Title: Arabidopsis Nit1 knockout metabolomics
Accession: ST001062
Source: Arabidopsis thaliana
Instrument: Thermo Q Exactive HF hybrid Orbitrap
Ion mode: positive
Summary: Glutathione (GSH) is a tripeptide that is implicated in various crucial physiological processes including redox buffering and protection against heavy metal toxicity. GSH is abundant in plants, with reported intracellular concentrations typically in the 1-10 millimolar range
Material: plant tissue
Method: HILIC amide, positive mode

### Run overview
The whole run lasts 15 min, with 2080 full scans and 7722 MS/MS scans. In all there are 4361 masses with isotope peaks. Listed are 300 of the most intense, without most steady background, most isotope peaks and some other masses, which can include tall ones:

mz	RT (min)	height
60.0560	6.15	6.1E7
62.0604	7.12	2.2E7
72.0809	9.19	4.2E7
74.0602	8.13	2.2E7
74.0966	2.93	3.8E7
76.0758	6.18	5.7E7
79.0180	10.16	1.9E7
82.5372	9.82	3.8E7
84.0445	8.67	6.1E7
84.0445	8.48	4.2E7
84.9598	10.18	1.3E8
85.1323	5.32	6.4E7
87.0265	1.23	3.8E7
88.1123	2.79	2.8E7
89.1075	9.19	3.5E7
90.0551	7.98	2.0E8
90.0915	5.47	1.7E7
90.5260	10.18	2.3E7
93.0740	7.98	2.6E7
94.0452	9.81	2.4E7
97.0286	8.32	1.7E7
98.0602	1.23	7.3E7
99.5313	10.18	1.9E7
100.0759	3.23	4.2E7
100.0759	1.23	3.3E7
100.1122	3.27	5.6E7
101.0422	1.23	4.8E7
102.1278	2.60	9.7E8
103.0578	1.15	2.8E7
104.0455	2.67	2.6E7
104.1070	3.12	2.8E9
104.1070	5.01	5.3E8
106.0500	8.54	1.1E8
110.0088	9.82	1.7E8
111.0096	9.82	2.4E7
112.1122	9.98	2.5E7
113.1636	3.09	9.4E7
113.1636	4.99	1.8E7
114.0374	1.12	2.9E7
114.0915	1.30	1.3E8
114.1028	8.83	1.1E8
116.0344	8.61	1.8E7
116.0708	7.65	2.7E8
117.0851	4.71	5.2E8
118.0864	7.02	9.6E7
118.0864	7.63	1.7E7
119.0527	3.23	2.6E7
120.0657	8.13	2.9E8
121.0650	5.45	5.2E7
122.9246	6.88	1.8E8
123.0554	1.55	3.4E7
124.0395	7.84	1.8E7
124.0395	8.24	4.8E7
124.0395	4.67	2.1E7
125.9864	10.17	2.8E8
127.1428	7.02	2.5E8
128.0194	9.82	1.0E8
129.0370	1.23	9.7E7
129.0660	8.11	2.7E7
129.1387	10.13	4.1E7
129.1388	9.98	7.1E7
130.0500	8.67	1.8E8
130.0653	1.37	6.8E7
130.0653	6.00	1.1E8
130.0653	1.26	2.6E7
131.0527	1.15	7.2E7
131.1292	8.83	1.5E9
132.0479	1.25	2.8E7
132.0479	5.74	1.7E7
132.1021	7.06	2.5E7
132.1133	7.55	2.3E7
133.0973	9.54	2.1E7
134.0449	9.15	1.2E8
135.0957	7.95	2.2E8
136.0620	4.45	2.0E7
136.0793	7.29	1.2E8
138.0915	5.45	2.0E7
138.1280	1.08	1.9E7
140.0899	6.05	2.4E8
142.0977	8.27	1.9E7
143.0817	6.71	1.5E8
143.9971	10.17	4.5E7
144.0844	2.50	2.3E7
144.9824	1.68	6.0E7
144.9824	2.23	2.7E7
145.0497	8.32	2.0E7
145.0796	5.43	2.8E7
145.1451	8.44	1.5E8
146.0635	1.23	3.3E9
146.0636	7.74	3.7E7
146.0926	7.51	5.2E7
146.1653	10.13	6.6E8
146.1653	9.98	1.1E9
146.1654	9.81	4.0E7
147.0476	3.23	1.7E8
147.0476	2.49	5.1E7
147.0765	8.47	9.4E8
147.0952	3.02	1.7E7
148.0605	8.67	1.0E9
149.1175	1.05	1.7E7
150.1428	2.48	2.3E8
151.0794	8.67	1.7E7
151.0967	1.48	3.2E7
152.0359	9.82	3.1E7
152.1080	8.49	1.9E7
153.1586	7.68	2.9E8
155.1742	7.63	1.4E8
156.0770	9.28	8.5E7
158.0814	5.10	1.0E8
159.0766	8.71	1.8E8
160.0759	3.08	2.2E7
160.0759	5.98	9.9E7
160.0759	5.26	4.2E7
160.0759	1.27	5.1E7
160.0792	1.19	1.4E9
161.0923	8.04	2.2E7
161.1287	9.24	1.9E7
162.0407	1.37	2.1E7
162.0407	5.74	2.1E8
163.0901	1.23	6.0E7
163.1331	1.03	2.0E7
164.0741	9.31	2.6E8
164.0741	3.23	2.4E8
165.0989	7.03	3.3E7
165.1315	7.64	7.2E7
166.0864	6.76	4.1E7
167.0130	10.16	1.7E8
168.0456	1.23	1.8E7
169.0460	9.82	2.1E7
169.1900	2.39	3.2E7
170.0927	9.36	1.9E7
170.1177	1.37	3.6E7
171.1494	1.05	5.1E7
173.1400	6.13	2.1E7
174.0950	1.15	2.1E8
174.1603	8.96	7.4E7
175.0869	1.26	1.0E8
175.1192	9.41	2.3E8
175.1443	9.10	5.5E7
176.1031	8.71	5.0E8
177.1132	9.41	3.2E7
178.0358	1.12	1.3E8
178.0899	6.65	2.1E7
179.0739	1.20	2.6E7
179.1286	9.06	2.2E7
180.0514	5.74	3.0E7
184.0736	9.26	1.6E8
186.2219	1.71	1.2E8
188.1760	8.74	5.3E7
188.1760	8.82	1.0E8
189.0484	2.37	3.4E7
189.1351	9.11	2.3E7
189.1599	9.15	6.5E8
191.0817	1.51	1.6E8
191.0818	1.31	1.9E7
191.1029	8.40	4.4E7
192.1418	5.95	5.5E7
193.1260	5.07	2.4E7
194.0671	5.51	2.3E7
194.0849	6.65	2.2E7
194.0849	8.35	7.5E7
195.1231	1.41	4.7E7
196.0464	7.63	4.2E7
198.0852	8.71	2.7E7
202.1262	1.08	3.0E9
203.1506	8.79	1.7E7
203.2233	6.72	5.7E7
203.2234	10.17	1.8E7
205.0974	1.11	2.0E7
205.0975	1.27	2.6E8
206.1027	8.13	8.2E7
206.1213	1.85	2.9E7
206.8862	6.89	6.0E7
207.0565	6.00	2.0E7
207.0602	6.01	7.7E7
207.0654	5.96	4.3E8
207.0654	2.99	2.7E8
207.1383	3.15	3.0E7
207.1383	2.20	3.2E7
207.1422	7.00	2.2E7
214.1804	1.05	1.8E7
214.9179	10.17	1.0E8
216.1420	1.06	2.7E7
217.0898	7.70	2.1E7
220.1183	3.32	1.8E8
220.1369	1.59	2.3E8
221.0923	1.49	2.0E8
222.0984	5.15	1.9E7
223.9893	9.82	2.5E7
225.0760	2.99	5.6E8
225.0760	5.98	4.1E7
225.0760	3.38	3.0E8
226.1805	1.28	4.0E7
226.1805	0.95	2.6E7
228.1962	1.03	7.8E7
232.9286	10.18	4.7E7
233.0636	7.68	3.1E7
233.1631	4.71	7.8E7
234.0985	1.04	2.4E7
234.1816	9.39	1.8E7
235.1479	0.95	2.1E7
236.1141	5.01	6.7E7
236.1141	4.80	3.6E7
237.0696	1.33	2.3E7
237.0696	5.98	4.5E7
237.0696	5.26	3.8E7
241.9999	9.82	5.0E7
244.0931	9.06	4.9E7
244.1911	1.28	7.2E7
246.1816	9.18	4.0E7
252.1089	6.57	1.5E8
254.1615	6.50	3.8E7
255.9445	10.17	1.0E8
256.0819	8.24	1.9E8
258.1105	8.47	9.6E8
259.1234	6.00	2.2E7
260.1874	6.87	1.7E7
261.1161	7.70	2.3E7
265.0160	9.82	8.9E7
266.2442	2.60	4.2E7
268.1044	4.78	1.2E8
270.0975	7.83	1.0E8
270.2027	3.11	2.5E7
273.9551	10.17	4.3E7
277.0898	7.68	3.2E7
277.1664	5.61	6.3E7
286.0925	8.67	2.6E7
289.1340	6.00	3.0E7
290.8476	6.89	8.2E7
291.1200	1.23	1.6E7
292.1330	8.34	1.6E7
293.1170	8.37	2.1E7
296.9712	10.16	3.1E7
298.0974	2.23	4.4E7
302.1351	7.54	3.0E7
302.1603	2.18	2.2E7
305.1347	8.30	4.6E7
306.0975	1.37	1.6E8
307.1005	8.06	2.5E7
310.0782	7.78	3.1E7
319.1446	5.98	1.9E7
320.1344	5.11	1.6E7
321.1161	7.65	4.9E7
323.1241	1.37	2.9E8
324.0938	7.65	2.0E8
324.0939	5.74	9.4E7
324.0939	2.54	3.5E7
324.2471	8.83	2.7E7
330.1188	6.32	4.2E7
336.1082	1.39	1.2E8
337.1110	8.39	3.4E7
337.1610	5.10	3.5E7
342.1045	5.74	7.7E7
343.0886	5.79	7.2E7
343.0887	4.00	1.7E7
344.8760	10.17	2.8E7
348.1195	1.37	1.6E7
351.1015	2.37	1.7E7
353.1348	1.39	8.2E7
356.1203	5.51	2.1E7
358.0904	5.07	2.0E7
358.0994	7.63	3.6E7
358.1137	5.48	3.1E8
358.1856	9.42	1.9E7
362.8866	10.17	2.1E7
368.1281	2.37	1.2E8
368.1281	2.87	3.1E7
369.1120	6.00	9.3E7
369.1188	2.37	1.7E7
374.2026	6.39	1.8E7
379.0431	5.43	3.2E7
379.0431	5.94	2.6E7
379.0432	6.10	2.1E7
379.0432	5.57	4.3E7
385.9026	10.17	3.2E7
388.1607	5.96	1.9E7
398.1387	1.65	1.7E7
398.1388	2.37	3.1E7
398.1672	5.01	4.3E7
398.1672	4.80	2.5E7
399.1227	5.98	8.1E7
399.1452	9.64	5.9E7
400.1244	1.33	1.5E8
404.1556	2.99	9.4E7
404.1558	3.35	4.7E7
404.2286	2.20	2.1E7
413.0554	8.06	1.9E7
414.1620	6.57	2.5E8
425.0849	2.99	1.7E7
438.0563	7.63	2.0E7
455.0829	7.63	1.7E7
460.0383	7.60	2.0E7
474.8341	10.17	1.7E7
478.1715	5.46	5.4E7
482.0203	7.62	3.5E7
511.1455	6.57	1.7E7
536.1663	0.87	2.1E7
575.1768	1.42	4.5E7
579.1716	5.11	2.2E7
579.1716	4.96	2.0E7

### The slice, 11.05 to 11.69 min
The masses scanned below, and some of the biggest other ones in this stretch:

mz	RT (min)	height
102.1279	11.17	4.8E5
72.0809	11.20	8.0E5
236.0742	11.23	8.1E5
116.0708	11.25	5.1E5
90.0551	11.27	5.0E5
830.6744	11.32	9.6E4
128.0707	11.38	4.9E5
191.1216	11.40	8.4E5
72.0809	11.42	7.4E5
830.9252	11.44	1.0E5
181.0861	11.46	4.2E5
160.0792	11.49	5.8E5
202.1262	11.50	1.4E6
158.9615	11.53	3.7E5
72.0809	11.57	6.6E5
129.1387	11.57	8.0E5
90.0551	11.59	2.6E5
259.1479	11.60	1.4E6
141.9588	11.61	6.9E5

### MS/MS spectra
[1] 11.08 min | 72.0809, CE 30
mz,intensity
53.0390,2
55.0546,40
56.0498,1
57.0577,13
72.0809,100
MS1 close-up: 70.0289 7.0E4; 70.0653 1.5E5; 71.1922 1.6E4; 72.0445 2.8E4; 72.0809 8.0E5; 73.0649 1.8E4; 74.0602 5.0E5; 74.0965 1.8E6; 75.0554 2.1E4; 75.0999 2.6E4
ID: Composition C4H10N+; not identified further. May be an in-source fragment. Confidence 1.00.
Assigned peaks:
- 55.0546 C4H7+ (NH3 lost)
- 72.0809 C4H10N+ precursor

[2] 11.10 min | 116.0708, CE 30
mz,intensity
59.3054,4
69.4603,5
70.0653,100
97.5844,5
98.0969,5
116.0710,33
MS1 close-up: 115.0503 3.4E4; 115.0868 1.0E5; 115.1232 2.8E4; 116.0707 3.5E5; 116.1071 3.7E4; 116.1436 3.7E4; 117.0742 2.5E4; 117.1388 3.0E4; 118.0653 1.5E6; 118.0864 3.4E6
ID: [M+H]+ of C5H9NO2, probably Proline, O=C(O)C1CCCN1. Confidence 0.80.
Chance of each structure for C5H9NO2 [M+H]+:
- Proline, O=C(O)C1CCCN1 (0.80)
- other (0.20)
Assigned peaks:
- 70.0653 C4H8N+ pyrrolinium (proline/pyrrolidine immonium)
- 116.0710 C5H10NO2+ precursor

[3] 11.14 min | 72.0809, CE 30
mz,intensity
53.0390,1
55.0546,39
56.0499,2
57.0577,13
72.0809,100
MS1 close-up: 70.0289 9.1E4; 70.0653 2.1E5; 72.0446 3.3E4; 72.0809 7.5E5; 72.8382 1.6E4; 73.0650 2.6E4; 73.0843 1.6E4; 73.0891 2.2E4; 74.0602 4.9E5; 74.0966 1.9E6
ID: Composition C4H10N+; not identified further. May be an in-source fragment. Confidence 1.00.
Assigned peaks:
- 55.0546 C4H7+ (NH3 lost)
- 56.0499 C3H6N+ (CH4 lost)
- 72.0809 C4H10N+ precursor

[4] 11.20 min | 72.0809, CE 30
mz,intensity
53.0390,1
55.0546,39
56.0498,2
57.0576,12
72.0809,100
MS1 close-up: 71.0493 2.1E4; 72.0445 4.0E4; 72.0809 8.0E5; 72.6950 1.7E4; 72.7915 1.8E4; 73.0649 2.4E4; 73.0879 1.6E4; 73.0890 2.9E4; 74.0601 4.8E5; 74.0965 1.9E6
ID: Composition C4H10N+; not identified further. May be an in-source fragment. Confidence 1.00.
Assigned peaks:
- 55.0546 C4H7+ (NH3 lost)
- 56.0498 C3H6N+ (CH4 lost)
- 72.0809 C4H10N+ precursor

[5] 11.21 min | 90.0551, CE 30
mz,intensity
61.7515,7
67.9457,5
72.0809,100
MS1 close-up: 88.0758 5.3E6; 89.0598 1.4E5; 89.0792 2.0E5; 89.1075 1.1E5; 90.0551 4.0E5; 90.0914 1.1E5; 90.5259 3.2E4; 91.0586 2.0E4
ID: Composition C3H8NO2+; not identified further. This scan alone may not settle the call. Much of the strong signal is not assigned to this ion.

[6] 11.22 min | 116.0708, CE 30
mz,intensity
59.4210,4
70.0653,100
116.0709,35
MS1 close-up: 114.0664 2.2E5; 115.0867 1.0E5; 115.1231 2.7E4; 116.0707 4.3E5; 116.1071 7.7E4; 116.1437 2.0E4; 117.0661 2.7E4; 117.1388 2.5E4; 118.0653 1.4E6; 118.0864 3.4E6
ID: Ion C5H10NO2+, likely [M+H]+ of C5H9NO2; structure open. This scan alone may not settle the call. Confidence 0.75.
Chance of each structure for C5H9NO2 [M+H]+:
- Proline, O=C(O)C1CCCN1 (0.32)
- other (0.68)
Assigned peaks:
- 70.0653 C4H8N+ (CH2O2 lost)
- 116.0709 C5H10NO2+ precursor

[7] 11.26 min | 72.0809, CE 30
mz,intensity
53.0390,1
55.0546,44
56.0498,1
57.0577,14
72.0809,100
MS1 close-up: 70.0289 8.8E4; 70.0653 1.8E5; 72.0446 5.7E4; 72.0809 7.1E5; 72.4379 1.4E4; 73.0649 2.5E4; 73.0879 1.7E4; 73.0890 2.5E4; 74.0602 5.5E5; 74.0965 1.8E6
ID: Composition C4H10N+; not identified further. May be an in-source fragment. Confidence 1.00.
Assigned peaks:
- 55.0546 C4H7+ (NH3 lost)
- 72.0809 C4H10N+ precursor

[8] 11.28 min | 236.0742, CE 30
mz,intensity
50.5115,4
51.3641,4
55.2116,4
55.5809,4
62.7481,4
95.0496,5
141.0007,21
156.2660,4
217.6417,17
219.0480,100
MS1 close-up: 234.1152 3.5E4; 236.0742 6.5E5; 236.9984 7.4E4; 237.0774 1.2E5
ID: [M+NH4]+ of C12H10O2S: Diphenylsulfone, O=S(=O)(c1ccccc1)c1ccccc1. Confidence 0.95. Likely class: Benzene and substituted derivatives.
Chance of each structure for C12H10O2S [M+NH4]+:
- Diphenylsulfone, O=S(=O)(c1ccccc1)c1ccccc1 (0.95)
- other (0.05)
Assigned peaks:
- 95.0496 C6H7O+
- 141.0007 C6H5O2S+ from *S(=O)(=O)c1ccccc1
- 219.0480 C12H11O2S+ (NH3 lost)

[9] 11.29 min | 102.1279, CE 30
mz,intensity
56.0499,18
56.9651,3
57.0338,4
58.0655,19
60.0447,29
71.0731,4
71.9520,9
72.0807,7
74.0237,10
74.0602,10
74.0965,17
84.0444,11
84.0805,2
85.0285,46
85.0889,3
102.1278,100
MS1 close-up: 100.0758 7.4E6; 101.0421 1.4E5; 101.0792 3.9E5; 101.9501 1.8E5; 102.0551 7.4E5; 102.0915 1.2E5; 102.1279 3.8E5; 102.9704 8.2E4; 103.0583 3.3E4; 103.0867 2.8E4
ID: Composition C6H16N+; not identified further. The spectrum may be mixed.

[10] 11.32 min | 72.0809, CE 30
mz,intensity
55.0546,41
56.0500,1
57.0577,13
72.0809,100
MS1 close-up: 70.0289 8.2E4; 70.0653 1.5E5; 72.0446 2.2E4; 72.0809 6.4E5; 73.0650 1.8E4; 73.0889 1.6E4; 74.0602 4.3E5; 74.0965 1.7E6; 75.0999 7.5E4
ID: Composition C4H10N+; not identified further. May be an in-source fragment. Confidence 1.00.
Assigned peaks:
- 55.0546 C4H7+ (NH3 lost)
- 72.0809 C4H10N+ precursor

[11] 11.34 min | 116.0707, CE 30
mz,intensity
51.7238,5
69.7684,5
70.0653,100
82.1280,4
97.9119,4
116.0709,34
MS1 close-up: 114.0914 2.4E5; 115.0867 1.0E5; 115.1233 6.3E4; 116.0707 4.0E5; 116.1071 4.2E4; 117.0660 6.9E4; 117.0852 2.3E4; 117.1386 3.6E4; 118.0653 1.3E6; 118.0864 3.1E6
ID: Ion C5H10NO2+, likely [M+H]+ of C5H9NO2; structure open. Confidence 0.74. Likely class: Carboxylic acids and derivatives. This scan alone may not settle the call.
Chance of each structure for C5H9NO2 [M+H]+:
- Proline, O=C(O)C1CCCN1 (0.32)
- other (0.68)
Assigned peaks:
- 70.0653 C4H8N+ (CH2O2 lost)
- 116.0709 C5H10NO2+ precursor

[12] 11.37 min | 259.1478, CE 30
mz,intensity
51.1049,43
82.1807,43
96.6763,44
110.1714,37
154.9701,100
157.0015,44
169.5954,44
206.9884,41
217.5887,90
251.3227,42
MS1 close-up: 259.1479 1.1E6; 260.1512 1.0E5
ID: Likely inorganic or metal-containing ion. This scan alone may not settle the call. Confidence 0.78.

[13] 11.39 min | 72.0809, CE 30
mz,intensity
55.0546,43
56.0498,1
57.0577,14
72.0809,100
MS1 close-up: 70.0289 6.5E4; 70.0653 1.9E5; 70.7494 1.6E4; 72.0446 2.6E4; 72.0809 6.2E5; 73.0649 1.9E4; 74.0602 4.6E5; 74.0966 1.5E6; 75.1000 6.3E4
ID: Composition C4H10N+; not identified further. May be an in-source fragment. Confidence 1.00.
Assigned peaks:
- 55.0546 C4H7+ (NH3 lost)
- 72.0809 C4H10N+ precursor

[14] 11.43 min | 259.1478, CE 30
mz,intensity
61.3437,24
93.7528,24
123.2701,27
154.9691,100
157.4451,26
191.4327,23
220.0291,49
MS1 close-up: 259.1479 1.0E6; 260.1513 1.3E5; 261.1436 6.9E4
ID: Likely inorganic or metal-containing ion. This scan alone may not settle the call. Confidence 0.78.

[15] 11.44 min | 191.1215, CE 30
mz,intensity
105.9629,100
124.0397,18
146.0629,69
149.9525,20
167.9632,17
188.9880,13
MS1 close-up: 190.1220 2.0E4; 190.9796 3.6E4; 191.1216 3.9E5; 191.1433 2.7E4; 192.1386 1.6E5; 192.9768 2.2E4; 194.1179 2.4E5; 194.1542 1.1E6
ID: Likely inorganic or metal-containing ion. This scan alone may not settle the call. Confidence 0.78.

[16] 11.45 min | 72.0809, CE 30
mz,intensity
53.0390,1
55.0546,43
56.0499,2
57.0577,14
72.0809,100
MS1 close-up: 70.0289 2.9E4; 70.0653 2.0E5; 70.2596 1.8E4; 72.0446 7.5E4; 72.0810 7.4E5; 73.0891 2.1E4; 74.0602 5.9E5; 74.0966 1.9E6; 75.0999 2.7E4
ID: Composition C4H10N+; not identified further. May be an in-source fragment. Confidence 1.00.
Assigned peaks:
- 55.0546 C4H7+ (NH3 lost)
- 56.0499 C3H6N+ (CH4 lost)
- 72.0809 C4H10N+ precursor

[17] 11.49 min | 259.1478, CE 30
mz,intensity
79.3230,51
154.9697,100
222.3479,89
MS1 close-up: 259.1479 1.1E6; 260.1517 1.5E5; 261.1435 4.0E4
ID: Likely inorganic or metal-containing ion. This scan alone may not settle the call. Confidence 0.78.

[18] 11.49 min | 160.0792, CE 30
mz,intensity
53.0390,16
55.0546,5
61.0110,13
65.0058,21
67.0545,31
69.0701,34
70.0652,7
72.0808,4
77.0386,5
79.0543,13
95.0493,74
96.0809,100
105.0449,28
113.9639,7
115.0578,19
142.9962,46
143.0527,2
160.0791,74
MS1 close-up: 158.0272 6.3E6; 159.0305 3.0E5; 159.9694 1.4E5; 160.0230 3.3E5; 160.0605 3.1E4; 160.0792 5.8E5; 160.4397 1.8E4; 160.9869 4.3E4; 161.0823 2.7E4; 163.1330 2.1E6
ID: Tentatively 6-methylsulfinylhexanenitrile, C[S+]([O-])CCCCCC#N (C7H13NOS, [M+H]+). Confidence 0.52.
Chance of each structure for C7H13NOS [M+H]+:
- 6-methylsulfinylhexanenitrile, C[S+]([O-])CCCCCC#N (0.52)
- 6-(methylthio)hexanenitrile oxide, CSCCCCCC#[N+][O-] (0.07)
- other (0.41)
Assigned peaks:
- 53.0390 C4H5+
- 55.0546 C4H7+
- 61.0110 C2H5S+ (C5H9NO lost)
- 65.0058 CH5OS+ (C6H9N lost)
- 67.0545 C5H7+ (C2H7NOS lost)
- 69.0701 C5H9+ (C2H5NOS lost)
- 70.0652 C4H8N+ (C3H6OS lost)
- 72.0808 C4H10N+ (C3H4OS lost)
- 77.0386 C6H5+
- 79.0543 C6H7+
- 95.0493 C6H7O+
- 96.0809 C6H10N+ (CH4OS lost)
- 115.0578 C6H11S+ (CH3NO lost)
- 160.0791 C7H14NOS+ precursor

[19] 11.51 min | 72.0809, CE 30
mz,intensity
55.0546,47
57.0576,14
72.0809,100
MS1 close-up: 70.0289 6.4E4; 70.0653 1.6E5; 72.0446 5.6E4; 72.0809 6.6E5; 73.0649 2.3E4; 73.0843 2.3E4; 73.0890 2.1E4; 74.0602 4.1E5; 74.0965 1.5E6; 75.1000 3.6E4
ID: Composition C4H10N+; not identified further. May be an in-source fragment. Confidence 1.00.
Assigned peaks:
- 55.0546 C4H7+ (NH3 lost)
- 72.0809 C4H10N+ precursor

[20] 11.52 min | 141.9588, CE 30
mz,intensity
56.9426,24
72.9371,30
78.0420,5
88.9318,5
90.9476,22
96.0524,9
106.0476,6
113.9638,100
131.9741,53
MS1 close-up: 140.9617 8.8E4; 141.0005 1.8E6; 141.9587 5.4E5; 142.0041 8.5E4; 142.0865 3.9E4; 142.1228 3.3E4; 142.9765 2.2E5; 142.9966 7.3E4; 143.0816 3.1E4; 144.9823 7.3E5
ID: Likely inorganic or metal-containing ion. Confidence 0.80.

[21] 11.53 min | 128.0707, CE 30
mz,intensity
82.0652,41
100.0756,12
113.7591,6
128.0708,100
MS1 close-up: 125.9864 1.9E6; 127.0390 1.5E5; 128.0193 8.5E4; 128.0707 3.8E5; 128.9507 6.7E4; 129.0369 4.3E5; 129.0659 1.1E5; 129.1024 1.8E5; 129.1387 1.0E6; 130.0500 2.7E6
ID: Composition C6H10NO2+; not identified further. This scan alone may not settle the call. Confidence 0.97.
Chance of each structure for C6H9NO2 [M+H]+:
- 3-amino-3-propylcyclopropane-1,2-dione, CCCC1(N)C(=O)C1=O (0.06)
- 6-oxa-8-azabicyclo[3.2.1]octan-7-one, O=C1OC2CCCC1N2 (0.04)
- other (0.90)
Assigned peaks:
- 82.0652 C5H8N+ (CH2O2 lost)
- 100.0756 C5H10NO+ (CO lost)
- 128.0708 C6H10NO2+ precursor

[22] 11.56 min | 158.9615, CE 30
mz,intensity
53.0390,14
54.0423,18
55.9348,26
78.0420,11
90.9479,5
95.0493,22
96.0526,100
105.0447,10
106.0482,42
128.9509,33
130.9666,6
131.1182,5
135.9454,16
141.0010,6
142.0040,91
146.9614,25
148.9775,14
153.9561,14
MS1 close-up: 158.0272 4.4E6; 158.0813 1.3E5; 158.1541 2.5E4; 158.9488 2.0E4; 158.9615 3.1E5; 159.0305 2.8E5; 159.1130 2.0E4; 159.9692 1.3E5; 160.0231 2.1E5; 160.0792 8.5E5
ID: Losses from the precursor: CH2O to 128.9509. No formula scored well. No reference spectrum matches. The spectrum may be mixed.

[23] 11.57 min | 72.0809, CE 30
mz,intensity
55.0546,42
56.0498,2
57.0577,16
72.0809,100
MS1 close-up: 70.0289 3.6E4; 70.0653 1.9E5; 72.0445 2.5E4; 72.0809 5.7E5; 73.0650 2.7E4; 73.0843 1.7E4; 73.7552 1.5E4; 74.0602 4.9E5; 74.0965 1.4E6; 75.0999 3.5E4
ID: Composition C4H10N+; not identified further. May be an in-source fragment. Confidence 1.00.
Assigned peaks:
- 55.0546 C4H7+ (NH3 lost)
- 56.0498 C3H6N+ (CH4 lost)
- 72.0809 C4H10N+ precursor

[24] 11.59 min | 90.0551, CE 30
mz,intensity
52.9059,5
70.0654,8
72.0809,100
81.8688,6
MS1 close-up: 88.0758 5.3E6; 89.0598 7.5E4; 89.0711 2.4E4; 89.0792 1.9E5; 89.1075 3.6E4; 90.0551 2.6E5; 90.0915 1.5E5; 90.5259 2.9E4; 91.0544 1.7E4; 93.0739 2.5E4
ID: Composition C3H8NO2+; not identified further. This scan alone may not settle the call. Much of the strong signal is not assigned to this ion.

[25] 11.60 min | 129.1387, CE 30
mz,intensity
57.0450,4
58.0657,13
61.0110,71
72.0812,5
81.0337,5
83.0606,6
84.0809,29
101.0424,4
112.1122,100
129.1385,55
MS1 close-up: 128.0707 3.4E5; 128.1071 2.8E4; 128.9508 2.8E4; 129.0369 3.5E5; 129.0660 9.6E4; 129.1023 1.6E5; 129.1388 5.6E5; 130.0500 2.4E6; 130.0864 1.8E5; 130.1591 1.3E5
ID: Composition C7H17N2+; not identified further. Confidence 1.00. Likely class: Organonitrogen compounds. May be an in-source fragment.
Assigned peaks:
- 57.0450 C2H5N2+ (C5H12 lost)
- 58.0657 C3H8N+ (C4H9N lost)
- 72.0812 C4H10N+ (C3H7N lost)
- 84.0809 C5H10N+ (C2H7N lost)
- 112.1122 C7H14N+ (NH3 lost)
- 129.1385 C7H17N2+ precursor

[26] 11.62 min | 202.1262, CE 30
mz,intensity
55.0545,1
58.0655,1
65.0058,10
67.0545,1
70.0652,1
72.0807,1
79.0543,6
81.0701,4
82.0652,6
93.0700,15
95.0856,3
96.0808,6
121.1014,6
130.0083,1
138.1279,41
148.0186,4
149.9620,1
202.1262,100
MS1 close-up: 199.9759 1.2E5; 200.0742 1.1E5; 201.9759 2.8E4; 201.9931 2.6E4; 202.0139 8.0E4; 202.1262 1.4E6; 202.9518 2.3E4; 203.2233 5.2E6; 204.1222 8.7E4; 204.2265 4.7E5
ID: [M+H]+ of C10H19NOS. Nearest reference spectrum 9-methanesulfinylnonanenitrile, C(CCC#N)CCCCCS(C)=O; the fit is partial, so an isomer is as likely.
Assigned peaks:
- 79.0543 C6H7+
- 81.0701 C6H9+
- 82.0652 C5H8N+
- 93.0700 C7H9+
- 95.0856 C7H11+
- 96.0808 C6H10N+
- 121.1014 C9H13+
- 138.1279 C9H16N+ (CH4OS lost)
- 202.1262 C10H20NOS+ precursor

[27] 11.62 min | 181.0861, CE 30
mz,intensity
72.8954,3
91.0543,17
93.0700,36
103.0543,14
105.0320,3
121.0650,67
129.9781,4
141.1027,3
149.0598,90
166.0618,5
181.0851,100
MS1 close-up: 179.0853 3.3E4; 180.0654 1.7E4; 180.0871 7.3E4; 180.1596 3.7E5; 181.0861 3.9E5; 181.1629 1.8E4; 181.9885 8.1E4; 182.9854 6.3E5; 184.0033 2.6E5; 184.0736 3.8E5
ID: Composition C10H13O3+; not identified further. Confidence 1.00.
Chance of each structure for C10H14O4 [M+H-H2O]+:
- 1-(4-hydroxy-3,5-dimethoxyphenyl)ethanol, COc1cc(C(C)O)cc(OC)c1O (0.18)
- 4-(2-hydroxyethyl)-2,6-dimethoxyphenol, COc1cc(CCO)cc(OC)c1O (0.04)
- other (0.78)
Assigned peaks:
- 91.0543 C7H7+ (C3H6O3 lost)
- 93.0700 C7H9+ (C3H4O3 lost)
- 103.0543 C8H7+ (C2H6O3 lost)
- 121.0650 C8H9O+ (C2H4O2 lost)
- 149.0598 C9H9O2+ (CH4O lost)
- 181.0851 C10H13O3+ precursor

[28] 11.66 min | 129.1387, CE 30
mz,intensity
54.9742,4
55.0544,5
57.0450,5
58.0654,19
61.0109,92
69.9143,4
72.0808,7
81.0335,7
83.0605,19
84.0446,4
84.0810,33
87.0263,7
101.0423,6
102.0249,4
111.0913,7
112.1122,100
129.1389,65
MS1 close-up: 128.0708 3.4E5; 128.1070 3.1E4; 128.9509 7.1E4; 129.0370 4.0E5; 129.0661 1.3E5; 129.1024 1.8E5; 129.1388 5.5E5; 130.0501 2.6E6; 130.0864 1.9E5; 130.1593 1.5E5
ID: Composition C7H17N2+; not identified further. This ion alone may not settle the call. Confidence 0.97.
Assigned peaks:
- 55.0544 C4H7+ (C3H10N2 lost)
- 57.0450 C2H5N2+ (C5H12 lost)
- 58.0654 C3H8N+ (C4H9N lost)
- 72.0808 C4H10N+ (C3H7N lost)
- 84.0810 C5H10N+ (C2H7N lost)
- 112.1122 C7H14N+ (NH3 lost)
- 129.1389 C7H17N2+ precursor

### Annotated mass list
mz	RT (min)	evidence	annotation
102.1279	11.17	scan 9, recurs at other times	probably C6H16N+ (the spectrum may be mixed) (perhaps background, or a peak's tail)
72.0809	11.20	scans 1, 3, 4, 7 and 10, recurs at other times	C4H10N+ (perhaps background, or a peak's tail)
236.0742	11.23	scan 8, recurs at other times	Diphenylsulfone, C12H10O2S [M+NH4]+, usually a lab contaminant (perhaps background, or a peak's tail)
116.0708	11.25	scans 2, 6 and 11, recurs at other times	likely Proline, C5H9NO2 [M+H]+ (perhaps background, or a peak's tail)
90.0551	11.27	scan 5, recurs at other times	probably C3H8NO2+ (the spectrum may be mixed) (perhaps background, or a peak's tail)
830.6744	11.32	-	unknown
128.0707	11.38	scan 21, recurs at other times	probably C6H10NO2+ (perhaps background, or a peak's tail)
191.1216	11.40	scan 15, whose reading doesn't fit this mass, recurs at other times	unknown (perhaps background, or a peak's tail)
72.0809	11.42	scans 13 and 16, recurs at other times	C4H10N+ (perhaps background, or a peak's tail)
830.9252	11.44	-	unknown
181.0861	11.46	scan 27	C10H13O3+
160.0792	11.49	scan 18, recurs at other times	tentatively 6-methylsulfinylhexanenitrile, C7H13NOS [M+H]+ (perhaps background, or a peak's tail)
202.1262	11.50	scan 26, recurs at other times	tentatively 9-methanesulfinylnonanenitrile or an isomer, C10H19NOS [M+H]+ (perhaps background, or a peak's tail)
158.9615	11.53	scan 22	unknown
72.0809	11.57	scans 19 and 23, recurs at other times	C4H10N+ (perhaps background, or a peak's tail)
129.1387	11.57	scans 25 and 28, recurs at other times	C7H17N2+ (perhaps background, or a peak's tail)
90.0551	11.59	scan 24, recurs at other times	probably C3H8NO2+ (the spectrum may be mixed) (perhaps background, or a peak's tail)
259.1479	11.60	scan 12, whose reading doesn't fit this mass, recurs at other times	unknown (perhaps background, or a peak's tail)
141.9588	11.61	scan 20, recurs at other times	probably an inorganic or metal-containing ion (perhaps background, or a peak's tail)